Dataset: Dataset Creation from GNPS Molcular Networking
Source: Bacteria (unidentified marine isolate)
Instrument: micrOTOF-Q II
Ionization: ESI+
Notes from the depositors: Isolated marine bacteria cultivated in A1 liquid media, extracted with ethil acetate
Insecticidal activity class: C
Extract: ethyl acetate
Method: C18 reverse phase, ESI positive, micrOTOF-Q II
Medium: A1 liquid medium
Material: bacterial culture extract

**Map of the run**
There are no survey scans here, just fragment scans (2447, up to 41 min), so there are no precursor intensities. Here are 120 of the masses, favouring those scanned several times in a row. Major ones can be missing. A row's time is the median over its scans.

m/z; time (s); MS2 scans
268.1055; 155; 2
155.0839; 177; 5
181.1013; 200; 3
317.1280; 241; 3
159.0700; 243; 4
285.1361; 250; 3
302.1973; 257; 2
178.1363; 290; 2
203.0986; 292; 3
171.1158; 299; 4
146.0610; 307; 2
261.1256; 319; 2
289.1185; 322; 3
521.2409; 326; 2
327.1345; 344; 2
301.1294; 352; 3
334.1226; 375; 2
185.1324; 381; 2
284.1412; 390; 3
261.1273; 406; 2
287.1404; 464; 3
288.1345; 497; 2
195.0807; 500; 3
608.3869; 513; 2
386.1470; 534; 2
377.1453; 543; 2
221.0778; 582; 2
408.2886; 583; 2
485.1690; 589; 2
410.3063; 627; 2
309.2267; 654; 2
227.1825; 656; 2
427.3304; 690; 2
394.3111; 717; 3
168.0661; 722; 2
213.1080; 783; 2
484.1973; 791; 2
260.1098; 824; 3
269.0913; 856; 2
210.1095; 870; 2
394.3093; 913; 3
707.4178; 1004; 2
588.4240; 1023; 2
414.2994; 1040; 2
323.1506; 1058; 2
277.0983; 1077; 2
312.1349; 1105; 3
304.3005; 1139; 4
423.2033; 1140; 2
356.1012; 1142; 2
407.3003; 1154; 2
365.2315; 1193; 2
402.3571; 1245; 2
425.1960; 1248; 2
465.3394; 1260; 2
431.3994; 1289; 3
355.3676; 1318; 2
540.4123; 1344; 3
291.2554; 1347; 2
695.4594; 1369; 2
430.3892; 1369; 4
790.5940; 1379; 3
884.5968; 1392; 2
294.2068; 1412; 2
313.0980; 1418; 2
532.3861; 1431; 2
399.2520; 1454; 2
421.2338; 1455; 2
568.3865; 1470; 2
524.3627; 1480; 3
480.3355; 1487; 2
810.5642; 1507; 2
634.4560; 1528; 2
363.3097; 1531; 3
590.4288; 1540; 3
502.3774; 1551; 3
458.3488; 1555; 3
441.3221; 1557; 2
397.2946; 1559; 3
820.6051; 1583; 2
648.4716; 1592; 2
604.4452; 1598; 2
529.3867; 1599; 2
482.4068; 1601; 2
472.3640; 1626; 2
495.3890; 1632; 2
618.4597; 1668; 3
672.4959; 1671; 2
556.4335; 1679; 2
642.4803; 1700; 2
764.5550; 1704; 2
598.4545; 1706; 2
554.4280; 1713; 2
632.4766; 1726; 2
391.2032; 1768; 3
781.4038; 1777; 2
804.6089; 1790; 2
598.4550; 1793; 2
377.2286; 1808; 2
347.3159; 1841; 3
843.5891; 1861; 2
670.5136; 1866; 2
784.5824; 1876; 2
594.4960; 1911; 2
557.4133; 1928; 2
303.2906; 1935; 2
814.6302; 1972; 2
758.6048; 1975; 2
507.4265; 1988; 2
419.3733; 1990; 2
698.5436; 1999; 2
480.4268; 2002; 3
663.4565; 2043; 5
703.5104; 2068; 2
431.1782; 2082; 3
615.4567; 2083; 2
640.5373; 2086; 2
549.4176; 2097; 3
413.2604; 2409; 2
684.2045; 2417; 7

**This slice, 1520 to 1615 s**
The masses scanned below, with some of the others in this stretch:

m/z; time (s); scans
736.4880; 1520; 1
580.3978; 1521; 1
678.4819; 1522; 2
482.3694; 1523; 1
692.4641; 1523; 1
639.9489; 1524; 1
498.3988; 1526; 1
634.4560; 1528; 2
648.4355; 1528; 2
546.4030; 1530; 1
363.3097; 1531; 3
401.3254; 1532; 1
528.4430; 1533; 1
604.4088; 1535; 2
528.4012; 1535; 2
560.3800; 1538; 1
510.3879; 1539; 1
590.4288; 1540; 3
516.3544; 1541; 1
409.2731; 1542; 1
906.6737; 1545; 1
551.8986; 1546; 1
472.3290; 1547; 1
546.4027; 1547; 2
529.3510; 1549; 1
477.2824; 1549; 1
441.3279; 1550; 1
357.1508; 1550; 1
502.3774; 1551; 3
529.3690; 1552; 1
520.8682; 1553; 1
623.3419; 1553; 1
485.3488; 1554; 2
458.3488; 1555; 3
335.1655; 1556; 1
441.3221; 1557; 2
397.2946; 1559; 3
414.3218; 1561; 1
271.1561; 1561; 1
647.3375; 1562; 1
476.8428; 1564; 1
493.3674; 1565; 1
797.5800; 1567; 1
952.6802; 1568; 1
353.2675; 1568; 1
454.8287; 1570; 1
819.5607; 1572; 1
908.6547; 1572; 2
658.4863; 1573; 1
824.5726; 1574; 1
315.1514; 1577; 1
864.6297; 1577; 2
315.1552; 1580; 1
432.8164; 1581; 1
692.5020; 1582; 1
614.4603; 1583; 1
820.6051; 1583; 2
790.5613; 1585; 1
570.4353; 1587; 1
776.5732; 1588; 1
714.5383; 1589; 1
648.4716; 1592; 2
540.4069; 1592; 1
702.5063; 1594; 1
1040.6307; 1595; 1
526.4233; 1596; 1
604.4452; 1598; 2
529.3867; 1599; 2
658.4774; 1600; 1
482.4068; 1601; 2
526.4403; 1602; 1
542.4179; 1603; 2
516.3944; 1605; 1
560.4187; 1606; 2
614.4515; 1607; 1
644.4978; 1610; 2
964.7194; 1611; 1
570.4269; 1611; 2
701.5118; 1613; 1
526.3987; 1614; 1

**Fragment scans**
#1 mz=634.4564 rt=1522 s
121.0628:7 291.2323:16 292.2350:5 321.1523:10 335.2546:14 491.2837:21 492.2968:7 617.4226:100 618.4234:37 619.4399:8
Composition C33H64NO10+; not identified further.
Peak assignments:
m/z 121.0628 C8H9O+
m/z 291.2323 C19H31O2+
m/z 321.1523 C14H25O8+
m/z 335.2546 C21H35O3+
m/z 491.2837 C24H43O10+
m/z 617.4226 C33H61O10+ loss of NH3

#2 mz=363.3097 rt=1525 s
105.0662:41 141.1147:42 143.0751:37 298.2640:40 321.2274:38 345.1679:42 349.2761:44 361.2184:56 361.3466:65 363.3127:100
Formula: undetermined. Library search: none.

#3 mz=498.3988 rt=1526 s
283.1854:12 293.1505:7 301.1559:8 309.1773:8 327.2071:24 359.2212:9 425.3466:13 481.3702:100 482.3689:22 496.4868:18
Ion formula probably C25H56NO8+. This scan alone may not settle the call.
Peak assignments:
m/z 481.3702 C25H53O8+ loss of NH3
m/z 482.3689 C24H52NO8+ loss of CH4

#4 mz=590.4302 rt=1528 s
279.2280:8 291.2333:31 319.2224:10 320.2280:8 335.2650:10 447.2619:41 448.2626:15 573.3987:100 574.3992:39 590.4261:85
Ion formula probably C31H60NO9+.
Possible structures for C31H56O9 [M+NH4]+ (probability):
CCCCCCCCCc1ccc(OCCOCCOCCOCCOCCOCCOCCOCCO)cc1 13%
CCCCCCC(C)(C)c1ccc(OCCOCCOCCOCCOCCOCCOCCOCCO)cc1 7%
none of these 80%
Peak assignments:
m/z 279.2280 C18H31O2+
m/z 291.2333 C19H31O2+
m/z 319.2224 C20H31O3+
m/z 447.2619 C22H39O9+
m/z 573.3987 C31H57O9+ loss of NH3
m/z 590.4261 C31H60NO9+ (precursor)

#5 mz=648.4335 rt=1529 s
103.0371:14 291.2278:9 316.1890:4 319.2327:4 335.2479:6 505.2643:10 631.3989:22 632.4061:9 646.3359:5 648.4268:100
Mass differences fit NH3 to 631.3989. Fragments with one fitting formula: 103.0371 C4H7O3+. Formula: undetermined. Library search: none.

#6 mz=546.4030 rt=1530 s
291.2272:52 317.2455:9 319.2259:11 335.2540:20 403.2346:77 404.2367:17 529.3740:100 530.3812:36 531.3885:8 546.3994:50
Ion C29H56NO8+, likely [M+NH4]+ of C29H52O8; structure open.
Possible structures for C29H52O8 [M+NH4]+ (probability):
CCCCCCC(C)(C)c1ccc(OCCOCCOCCOCCOCCOCCOCCO)cc1 8%
CCCCCCCCCc1ccc(OCCOCCOCCOCCOCCOCCOCCO)cc1 5%
none of these 87%
Peak assignments:
m/z 291.2272 C19H31O2+
m/z 403.2346 C20H35O8+
m/z 529.3740 C29H53O8+ loss of NH3
m/z 546.3994 C29H56NO8+ (precursor)

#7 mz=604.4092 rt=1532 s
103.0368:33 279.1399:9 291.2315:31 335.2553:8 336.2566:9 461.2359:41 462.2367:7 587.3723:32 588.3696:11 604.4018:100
Fragments with one fitting formula: 103.0368 C4H7O3+. Formula: undetermined. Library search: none.

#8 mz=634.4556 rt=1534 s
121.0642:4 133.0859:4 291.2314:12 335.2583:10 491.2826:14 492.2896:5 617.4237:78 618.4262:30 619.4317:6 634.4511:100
Tentatively Nonoxynol-9, CCCCCCCCCc1ccc(OCCOCCOCCOCCOCCOCCOCCOCCOCCO)cc1 (C33H60O10, [M+NH4]+).
Possible structures for C33H60O10 [M+NH4]+ (probability):
Nonoxynol-9, CCCCCCCCCc1ccc(OCCOCCOCCOCCOCCOCCOCCOCCOCCO)cc1 53%
CCC(C)CCC(CC)c1ccc(OCCOCCOCCOCCOCCOCCOCCOCCOCCO)cc1 8%
CCC(C)CC(C)(CC)c1ccc(OCCOCCOCCOCCOCCOCCOCCOCCOCCO)cc1 7%
CCCCCCC(C)(C)c1ccc(OCCOCCOCCOCCOCCOCCOCCOCCOCCO)cc1 3%
none of these 29%
Peak assignments:
m/z 121.0642 C8H9O+
m/z 133.0859 C6H13O3+
m/z 291.2314 C19H31O2+
m/z 335.2583 C21H35O3+
m/z 491.2826 C24H43O10+
m/z 617.4237 C33H61O10+ loss of NH3
m/z 634.4511 C33H64NO10+ (precursor)

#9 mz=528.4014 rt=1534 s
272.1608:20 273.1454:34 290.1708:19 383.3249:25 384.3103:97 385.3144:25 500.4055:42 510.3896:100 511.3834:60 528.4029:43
Ion C28H54N3O6+, likely [M+H]+ of C28H53N3O6; structure open.
Peak assignments:
m/z 384.3103 C22H42NO4+
m/z 500.4055 C27H54N3O5+ loss of CO
m/z 510.3896 C28H52N3O5+ loss of H2O
m/z 528.4029 C28H54N3O6+ (precursor)

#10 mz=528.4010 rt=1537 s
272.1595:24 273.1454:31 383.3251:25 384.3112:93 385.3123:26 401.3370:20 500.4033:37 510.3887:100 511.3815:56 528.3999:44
Ion C28H54N3O6+, likely [M+H]+ of C28H53N3O6; structure open.
Peak assignments:
m/z 272.1595 C12H22N3O4+
m/z 384.3112 C22H42NO4+
m/z 500.4033 C27H54N3O5+ loss of CO
m/z 510.3887 C28H52N3O5+ loss of H2O
m/z 528.3999 C28H54N3O6+ (precursor)

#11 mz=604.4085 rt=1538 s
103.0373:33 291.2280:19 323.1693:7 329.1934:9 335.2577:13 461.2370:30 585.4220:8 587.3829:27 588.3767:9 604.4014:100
Mass differences fit NH3 to 587.3829. Fragments with one fitting formula: 103.0373 C4H7O3+. Formula: undetermined. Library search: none.

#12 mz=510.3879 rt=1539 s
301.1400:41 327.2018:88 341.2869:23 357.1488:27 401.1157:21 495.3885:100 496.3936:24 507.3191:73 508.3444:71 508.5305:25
Ion formula probably C28H52N3O5+. Another ion of the same compound would help confirm this. Some main peaks are unassigned, so the spectrum may be mixed.

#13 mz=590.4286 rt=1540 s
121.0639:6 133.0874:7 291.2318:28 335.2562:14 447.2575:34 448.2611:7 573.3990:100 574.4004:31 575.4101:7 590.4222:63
Ion formula probably C31H60NO9+.
Possible structures for C31H56O9 [M+NH4]+ (probability):
CCCCCCCCCc1ccc(OCCOCCOCCOCCOCCOCCOCCOCCO)cc1 13%
CCCCCCC(C)(C)c1ccc(OCCOCCOCCOCCOCCOCCOCCOCCO)cc1 7%
none of these 80%
Peak assignments:
m/z 121.0639 C8H9O+
m/z 291.2318 C19H31O2+
m/z 447.2575 C22H39O9+
m/z 573.3990 C31H57O9+ loss of NH3
m/z 590.4222 C31H60NO9+ (precursor)

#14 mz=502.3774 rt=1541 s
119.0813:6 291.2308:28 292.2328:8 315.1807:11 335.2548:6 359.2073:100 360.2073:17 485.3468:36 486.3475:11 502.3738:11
Ion C27H52NO7+, likely [M+NH4]+ of C27H48O7; structure open.
Possible structures for C27H48O7 [M+NH4]+ (probability):
CCCCCCC(C)(C)c1ccc(OCCOCCOCCOCCOCCOCCO)cc1 16%
CCCCCCCCCc1ccc(OCCOCCOCCOCCOCCOCCO)cc1 4%
none of these 80%
Peak assignments:
m/z 315.1807 C16H27O6+
m/z 359.2073 C18H31O7+
m/z 485.3468 C27H49O7+ loss of NH3
m/z 502.3738 C27H52NO7+ (precursor)

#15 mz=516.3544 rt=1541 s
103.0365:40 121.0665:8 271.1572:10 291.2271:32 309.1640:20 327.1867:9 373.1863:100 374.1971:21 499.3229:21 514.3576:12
Mass differences fit NH3 to 499.3229. Formula candidates: C26H51N3O5P+ 0.09. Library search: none.

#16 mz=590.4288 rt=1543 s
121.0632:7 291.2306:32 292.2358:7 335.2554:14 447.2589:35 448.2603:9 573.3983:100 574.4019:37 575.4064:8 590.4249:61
Ion formula probably C31H60NO9+.
Possible structures for C31H56O9 [M+NH4]+ (probability):
CCCCCCCCCc1ccc(OCCOCCOCCOCCOCCOCCOCCOCCO)cc1 13%
CCCCCCC(C)(C)c1ccc(OCCOCCOCCOCCOCCOCCOCCOCCO)cc1 7%
none of these 80%
Peak assignments:
m/z 121.0632 C8H9O+
m/z 291.2306 C19H31O2+
m/z 447.2589 C22H39O9+
m/z 573.3983 C31H57O9+ loss of NH3
m/z 590.4249 C31H60NO9+ (precursor)

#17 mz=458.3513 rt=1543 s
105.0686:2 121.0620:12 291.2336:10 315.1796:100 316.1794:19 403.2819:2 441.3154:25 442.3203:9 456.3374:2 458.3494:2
Ion C25H48NO6+, likely [M+NH4]+ of C25H44O6; structure open.
Possible structures for C25H44O6 [M+NH4]+ (probability):
CCCCCCC(C)(C)c1ccc(OCCOCCOCCOCCOCCO)cc1 26%
CCCCCCCCCc1ccc(OCCOCCOCCOCCOCCO)cc1 11%
CCCCCC(C)(CC)c1ccc(OCCOCCOCCOCCOCCO)cc1 4%
none of these 59%
Peak assignments:
m/z 315.1796 C16H27O6+
m/z 441.3154 C25H45O6+ loss of NH3
m/z 458.3494 C25H48NO6+ (precursor)

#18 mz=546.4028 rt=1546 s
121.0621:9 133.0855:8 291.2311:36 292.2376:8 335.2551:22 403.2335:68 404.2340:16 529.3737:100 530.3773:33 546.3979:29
Ion C29H56NO8+, likely [M+NH4]+ of C29H52O8; structure open. Class: Benzene and substituted derivatives.
Possible structures for C29H52O8 [M+NH4]+ (probability):
CCCCCCC(C)(C)c1ccc(OCCOCCOCCOCCOCCOCCOCCO)cc1 8%
CCCCCCCCCc1ccc(OCCOCCOCCOCCOCCOCCOCCO)cc1 5%
none of these 87%
Peak assignments:
m/z 291.2311 C19H31O2+
m/z 403.2335 C20H35O8+
m/z 529.3737 C29H53O8+ loss of NH3
m/z 546.3979 C29H56NO8+ (precursor)

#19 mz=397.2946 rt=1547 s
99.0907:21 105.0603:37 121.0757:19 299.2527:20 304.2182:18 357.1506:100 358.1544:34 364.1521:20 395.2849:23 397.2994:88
Fragments with one fitting formula: 99.0907 C5H11N2+. Formula: undetermined. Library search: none.

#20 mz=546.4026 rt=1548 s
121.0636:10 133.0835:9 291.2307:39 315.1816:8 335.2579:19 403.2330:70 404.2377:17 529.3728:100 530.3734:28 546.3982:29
Ion C29H56NO8+, likely [M+NH4]+ of C29H52O8; structure open. Class: Benzene and substituted derivatives.
Possible structures for C29H52O8 [M+NH4]+ (probability):
CCCCCCC(C)(C)c1ccc(OCCOCCOCCOCCOCCOCCOCCO)cc1 8%
CCCCCCCCCc1ccc(OCCOCCOCCOCCOCCOCCOCCO)cc1 5%
none of these 87%
Peak assignments:
m/z 121.0636 C8H9O+
m/z 291.2307 C19H31O2+
m/z 315.1816 C16H27O6+
m/z 403.2330 C20H35O8+
m/z 529.3728 C29H53O8+ loss of NH3
m/z 546.3982 C29H56NO8+ (precursor)

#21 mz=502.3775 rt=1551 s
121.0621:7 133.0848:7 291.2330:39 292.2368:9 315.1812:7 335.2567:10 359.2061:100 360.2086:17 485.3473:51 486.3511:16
Ion C27H52NO7+, likely [M+NH4]+ of C27H48O7; structure open.
Possible structures for C27H48O7 [M+NH4]+ (probability):
CCCCCCC(C)(C)c1ccc(OCCOCCOCCOCCOCCOCCO)cc1 16%
CCCCCCCCCc1ccc(OCCOCCOCCOCCOCCOCCO)cc1 4%
none of these 80%
Peak assignments:
m/z 315.1812 C16H27O6+
m/z 359.2061 C18H31O7+
m/z 485.3473 C27H49O7+ loss of NH3

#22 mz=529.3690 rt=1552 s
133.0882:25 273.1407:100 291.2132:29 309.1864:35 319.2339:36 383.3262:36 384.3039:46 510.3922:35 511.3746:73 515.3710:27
Ion formula probably C29H53O8+. Another ion of the same compound would help confirm this.

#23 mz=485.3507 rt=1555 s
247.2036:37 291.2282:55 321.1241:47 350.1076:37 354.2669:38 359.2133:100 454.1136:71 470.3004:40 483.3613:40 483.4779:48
This mass peaks at the same time as that of scan 14, and together they fit one molecule, C27H48O7, as [M+NH4]+ there and [M+H]+ here. That would make the ion C27H49O7+.

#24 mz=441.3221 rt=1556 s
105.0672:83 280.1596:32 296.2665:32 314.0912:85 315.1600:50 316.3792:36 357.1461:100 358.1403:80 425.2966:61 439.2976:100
This mass peaks at the same time as that of scan 17, and the two masses fit one molecule, C25H44O6, as [M+NH4]+ there and [M+H]+ here. So this ion is probably C25H45O6+.

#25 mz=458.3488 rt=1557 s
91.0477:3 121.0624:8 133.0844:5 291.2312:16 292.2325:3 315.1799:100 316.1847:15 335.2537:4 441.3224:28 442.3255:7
Ion C25H48NO6+, likely [M+NH4]+ of C25H44O6; structure open.
Possible structures for C25H44O6 [M+NH4]+ (probability):
CCCCCCC(C)(C)c1ccc(OCCOCCOCCOCCOCCO)cc1 26%
CCCCCCCCCc1ccc(OCCOCCOCCOCCOCCO)cc1 11%
CCCCCC(C)(CC)c1ccc(OCCOCCOCCOCCOCCO)cc1 4%
none of these 59%
Peak assignments:
m/z 121.0624 C8H9O+
m/z 315.1799 C16H27O6+
m/z 441.3224 C25H45O6+ loss of NH3

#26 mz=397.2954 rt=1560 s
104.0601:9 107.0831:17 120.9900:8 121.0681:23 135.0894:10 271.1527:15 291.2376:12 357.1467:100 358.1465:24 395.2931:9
Composition C23H41O5+; not identified further. Another ion of the same compound would help confirm this. Some main peaks are unassigned, so the spectrum may be mixed.

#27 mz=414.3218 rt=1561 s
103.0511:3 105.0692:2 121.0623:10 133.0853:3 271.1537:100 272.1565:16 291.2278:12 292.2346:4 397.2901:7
Tentatively CCCCCCC(C)(C)c1ccc(OCCOCCOCCOCCO)cc1 or a related isomer (C23H40O5, [M+NH4]+).
Possible structures for C23H40O5 [M+NH4]+ (probability):
CCCCCCC(C)(C)c1ccc(OCCOCCOCCOCCO)cc1 41%
none of these 59%
Peak assignments:
m/z 271.1537 C14H23O5+
m/z 397.2901 C23H41O5+ loss of NH3

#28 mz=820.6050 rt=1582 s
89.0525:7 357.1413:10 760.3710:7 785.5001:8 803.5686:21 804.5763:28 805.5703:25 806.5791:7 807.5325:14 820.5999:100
Mass differences fit NH3 to 803.5686. Formula: undetermined. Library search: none.

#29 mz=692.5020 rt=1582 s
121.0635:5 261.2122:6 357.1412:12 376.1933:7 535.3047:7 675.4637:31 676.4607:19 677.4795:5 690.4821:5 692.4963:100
Ion formula probably C36H70NO11+. This scan alone may not settle the call.
Peak assignments:
m/z 121.0635 C8H9O+
m/z 535.3047 C26H47O11+
m/z 675.4637 C36H67O11+ loss of NH3
m/z 676.4607 C35H66NO11+ loss of CH4
m/z 692.4963 C36H70NO11+ (precursor)

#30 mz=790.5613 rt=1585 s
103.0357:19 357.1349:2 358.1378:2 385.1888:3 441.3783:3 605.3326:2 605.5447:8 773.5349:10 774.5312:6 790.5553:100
[M+H]+ of PS 36:1, C42H80NO10P (rule-based lipid annotation). Only the total of carbons and double bonds is known.
Peak assignments:
m/z 773.5349 C42H78O10P+ loss of NH3
m/z 774.5312 C41H77NO10P+ loss of CH4
m/z 790.5553 C42H81NO10P+ (precursor)

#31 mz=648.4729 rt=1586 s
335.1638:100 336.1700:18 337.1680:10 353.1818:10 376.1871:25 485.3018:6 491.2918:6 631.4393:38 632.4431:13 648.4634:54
Ion C34H66NO10+, likely [M+NH4]+ of C34H62O10; structure open. This scan alone may not settle the call.
Possible structures for C34H62O10 [M+NH4]+ (probability):
CCCCCCCCCCc1ccc(OCCOCCOCCOCCOCCOCCOCCOCCOCCO)cc1 (in silico) 12%
CCC(C)(C)c1ccc(OCCOCCOCCOCCOCCOCCOCCOCCOCCO)c(C(C)(C)CC)c1 5%
none of these 83%
Peak assignments:
m/z 335.1638 C22H23O3+
m/z 631.4393 C34H63O10+ loss of NH3

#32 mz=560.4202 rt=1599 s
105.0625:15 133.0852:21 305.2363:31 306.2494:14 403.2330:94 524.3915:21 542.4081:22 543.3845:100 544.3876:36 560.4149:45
Ion formula probably C30H58NO8+. This scan alone may not settle the call.
Peak assignments:
m/z 403.2330 C20H35O8+
m/z 524.3915 C30H54NO6+ loss of 2 H2O
m/z 542.4081 C30H56NO7+ loss of H2O
m/z 543.3845 C30H55O8+ loss of NH3
m/z 560.4149 C30H58NO8+ (precursor)

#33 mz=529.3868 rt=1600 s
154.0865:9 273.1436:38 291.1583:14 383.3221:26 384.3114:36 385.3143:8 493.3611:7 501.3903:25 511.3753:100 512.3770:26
Mass differences fit H2O to 511.3753, CO to 501.3903. Formula candidates: C28H53N2O7+ 0.41. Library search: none.

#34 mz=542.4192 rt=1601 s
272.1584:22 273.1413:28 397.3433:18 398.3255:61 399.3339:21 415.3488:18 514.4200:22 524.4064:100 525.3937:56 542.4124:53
Mass differences fit NH3 to 525.3937, H2O to 524.4064, CO to 514.4200. Formula: undetermined. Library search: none.

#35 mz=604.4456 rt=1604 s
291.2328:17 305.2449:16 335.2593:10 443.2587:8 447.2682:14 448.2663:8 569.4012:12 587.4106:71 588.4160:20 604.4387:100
Ion C32H62NO9+, likely [M+NH4]+ of C32H58O9; structure open.
Peak assignments:
m/z 291.2328 C19H31O2+
m/z 305.2449 C20H33O2+
m/z 569.4012 C32H57O8+ loss of H2O + NH3
m/z 587.4106 C32H59O9+ loss of NH3
m/z 604.4387 C32H62NO9+ (precursor)

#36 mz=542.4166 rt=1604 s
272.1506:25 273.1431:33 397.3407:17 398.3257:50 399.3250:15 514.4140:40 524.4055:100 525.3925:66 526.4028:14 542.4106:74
Mass differences fit H2O to 524.4055. Formula candidates: C29H56N3O6+ 0.78. Under C29H56N3O6+: peaks explained: 525.3925 C29H53N2O6+, 524.4055 C29H54N3O5+, 514.4140 C28H56N3O5+, 399.3250 C27H43O2+, 398.3257 C23H44NO4+, 273.1431 C12H21N2O5+. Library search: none.

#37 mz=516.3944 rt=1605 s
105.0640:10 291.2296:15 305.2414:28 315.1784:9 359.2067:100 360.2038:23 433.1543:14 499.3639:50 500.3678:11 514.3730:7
Ion formula probably C28H54NO7+. This scan alone may not settle the call.
Peak assignments:
m/z 315.1784 C16H27O6+
m/z 359.2067 C18H31O7+
m/z 360.2038 C17H30NO7+
m/z 499.3639 C28H51O7+ loss of NH3

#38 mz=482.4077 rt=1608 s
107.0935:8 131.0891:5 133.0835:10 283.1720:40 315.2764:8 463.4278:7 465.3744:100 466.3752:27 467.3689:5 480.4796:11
Ion formula probably C25H56NO7+. The call may need more than this one scan.
Possible structures for C25H52O7 [M+NH4]+ (probability):
CCCCCCCCCCCCCOCCOCCOCCOCCOCCOCCO 16%
CCCCCCCCCCCC(C)OCCOCCOCCOCCOCCOCCO (in silico) 6%
none of these 78%
Peak assignments:
m/z 283.1720 C12H27O7+
m/z 465.3744 C25H53O7+ loss of NH3

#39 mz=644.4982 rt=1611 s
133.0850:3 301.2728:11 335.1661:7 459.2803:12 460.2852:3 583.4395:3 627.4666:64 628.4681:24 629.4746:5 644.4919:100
Ion C32H70NO11+, likely [M+NH4]+ of C32H66O11; structure open.
Possible structures for C32H66O11 [M+NH4]+ (probability):
CCCCCCCCCCCCOCCOCCOCCOCCOCCOCCOCCOCCOCCOCCO 49%
none of these 51%
Peak assignments:
m/z 133.0850 C6H13O3+
m/z 301.2728 C18H37O3+
m/z 459.2803 C20H43O11+
m/z 583.4395 C30H63O10+ loss of C2H7NO
m/z 627.4666 C32H67O11+ loss of NH3
m/z 644.4919 C32H70NO11+ (precursor)

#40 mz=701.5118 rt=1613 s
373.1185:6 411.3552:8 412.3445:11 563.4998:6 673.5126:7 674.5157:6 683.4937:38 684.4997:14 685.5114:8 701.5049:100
Mass differences fit H2O to 683.4937, CO to 673.5126. Formula: undetermined. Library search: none.

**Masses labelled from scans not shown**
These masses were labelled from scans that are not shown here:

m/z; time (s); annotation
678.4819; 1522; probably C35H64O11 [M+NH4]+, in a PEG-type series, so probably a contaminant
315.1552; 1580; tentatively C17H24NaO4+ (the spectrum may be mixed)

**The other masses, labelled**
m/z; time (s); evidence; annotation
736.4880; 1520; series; likely a PEG-type polymer or detergent, in a series 44.026 Da apart in neutral mass
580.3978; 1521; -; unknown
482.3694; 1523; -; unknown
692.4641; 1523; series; likely a PEG-type polymer or detergent, in a series 44.026 Da apart in neutral mass
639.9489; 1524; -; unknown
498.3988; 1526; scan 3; tentatively C25H56NO8+
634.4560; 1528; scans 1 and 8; tentatively Nonoxynol-9, C33H60O10 [M+NH4]+, usually a lab contaminant
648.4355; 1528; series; likely a PEG-type polymer or detergent, in a series 44.026 Da apart in neutral mass
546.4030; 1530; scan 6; probably C29H52O8 [M+NH4]+, in a PEG-type series, so probably a contaminant
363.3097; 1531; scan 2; unknown
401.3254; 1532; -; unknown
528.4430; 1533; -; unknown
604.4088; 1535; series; likely a PEG-type polymer or detergent, in a series 44.026 Da apart in neutral mass
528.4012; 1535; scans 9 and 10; probably C28H53N3O6 [M+H]+
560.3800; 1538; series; likely a PEG-type polymer or detergent, in a series 44.026 Da apart in neutral mass
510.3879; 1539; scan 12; tentatively C28H52N3O5+ (the spectrum may be mixed)
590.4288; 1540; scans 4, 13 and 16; tentatively C31H60NO9+, in a PEG-type series, so probably a contaminant
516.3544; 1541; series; likely a PEG-type polymer or detergent, in a series 44.026 Da apart in neutral mass
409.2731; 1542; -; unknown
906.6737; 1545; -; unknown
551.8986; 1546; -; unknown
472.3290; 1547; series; likely a PEG-type polymer or detergent, in a series 44.026 Da apart in neutral mass
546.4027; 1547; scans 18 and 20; probably C29H52O8 [M+NH4]+, in a PEG-type series, so probably a contaminant
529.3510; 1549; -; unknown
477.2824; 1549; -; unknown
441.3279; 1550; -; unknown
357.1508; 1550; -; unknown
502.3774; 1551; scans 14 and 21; probably C27H48O7 [M+NH4]+, in a PEG-type series, so probably a contaminant
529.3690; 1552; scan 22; tentatively C29H53O8+
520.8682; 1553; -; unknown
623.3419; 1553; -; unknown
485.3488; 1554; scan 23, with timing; probably [M+H]+ of the molecule that gives 502.3774 (C27H48O7), in a PEG-type series, so probably a contaminant
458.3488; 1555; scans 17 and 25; probably C25H44O6 [M+NH4]+, in a PEG-type series, so probably a contaminant
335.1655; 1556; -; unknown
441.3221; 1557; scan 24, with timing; probably [M+H]+ of the molecule that gives 458.3488 (C25H44O6), in a PEG-type series, so probably a contaminant
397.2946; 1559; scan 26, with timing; probably [M+H]+ of the molecule that gives 414.3218 (tentatively CCCCCCC(C)(C)c1ccc(OCCOCCOCCOCCO)cc1 or an isomer), usually a lab contaminant
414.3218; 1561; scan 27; tentatively CCCCCCC(C)(C)c1ccc(OCCOCCOCCOCCO)cc1 or an isomer, C23H40O5 [M+NH4]+, usually a lab contaminant
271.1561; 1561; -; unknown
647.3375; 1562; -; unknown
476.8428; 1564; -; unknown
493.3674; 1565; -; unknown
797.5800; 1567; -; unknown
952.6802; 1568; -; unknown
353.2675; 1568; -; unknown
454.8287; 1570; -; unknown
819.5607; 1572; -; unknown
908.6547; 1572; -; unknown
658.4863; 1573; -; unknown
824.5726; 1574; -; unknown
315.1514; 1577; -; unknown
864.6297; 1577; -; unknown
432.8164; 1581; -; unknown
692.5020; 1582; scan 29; tentatively C36H70NO11+
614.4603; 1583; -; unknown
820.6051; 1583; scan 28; unknown
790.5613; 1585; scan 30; PS 36:1, C42H80NO10P [M+H]+
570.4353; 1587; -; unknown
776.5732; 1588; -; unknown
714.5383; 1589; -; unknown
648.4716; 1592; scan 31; probably C34H62O10 [M+NH4]+, in a PEG-type series, so probably a contaminant
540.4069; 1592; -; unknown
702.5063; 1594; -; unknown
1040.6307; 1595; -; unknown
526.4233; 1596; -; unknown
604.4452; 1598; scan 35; probably C32H58O9 [M+NH4]+, in a PEG-type series, so probably a contaminant
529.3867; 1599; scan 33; unknown
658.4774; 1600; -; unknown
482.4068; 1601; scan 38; tentatively C25H56NO7+
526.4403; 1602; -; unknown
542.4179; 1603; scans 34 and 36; unknown
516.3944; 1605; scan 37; tentatively C28H54NO7+, in a PEG-type series, so probably a contaminant
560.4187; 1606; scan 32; tentatively C30H58NO8+, in a PEG-type series, so probably a contaminant
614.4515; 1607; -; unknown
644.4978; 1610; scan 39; probably C32H66O11 [M+NH4]+
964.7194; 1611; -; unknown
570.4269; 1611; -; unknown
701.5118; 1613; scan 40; unknown
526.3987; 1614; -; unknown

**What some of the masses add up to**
- At 1551 s, 2 masses probably come from one molecule, C27H48O7, in a PEG-type series, so probably a contaminant: 502.3774 [M+NH4]+ and 485.3488 [M+H]+.
- At 1555 s, 2 masses probably come from one molecule, C25H44O6, in a PEG-type series, so probably a contaminant: 458.3488 [M+NH4]+ and 441.3221 [M+H]+.
- At 1561 s, 2 masses probably come from one molecule, tentatively CCCCCCC(C)(C)c1ccc(OCCOCCOCCOCCO)cc1 or an isomer (C23H40O5), usually a lab contaminant: 414.3218 [M+NH4]+ and 397.2946 [M+H]+.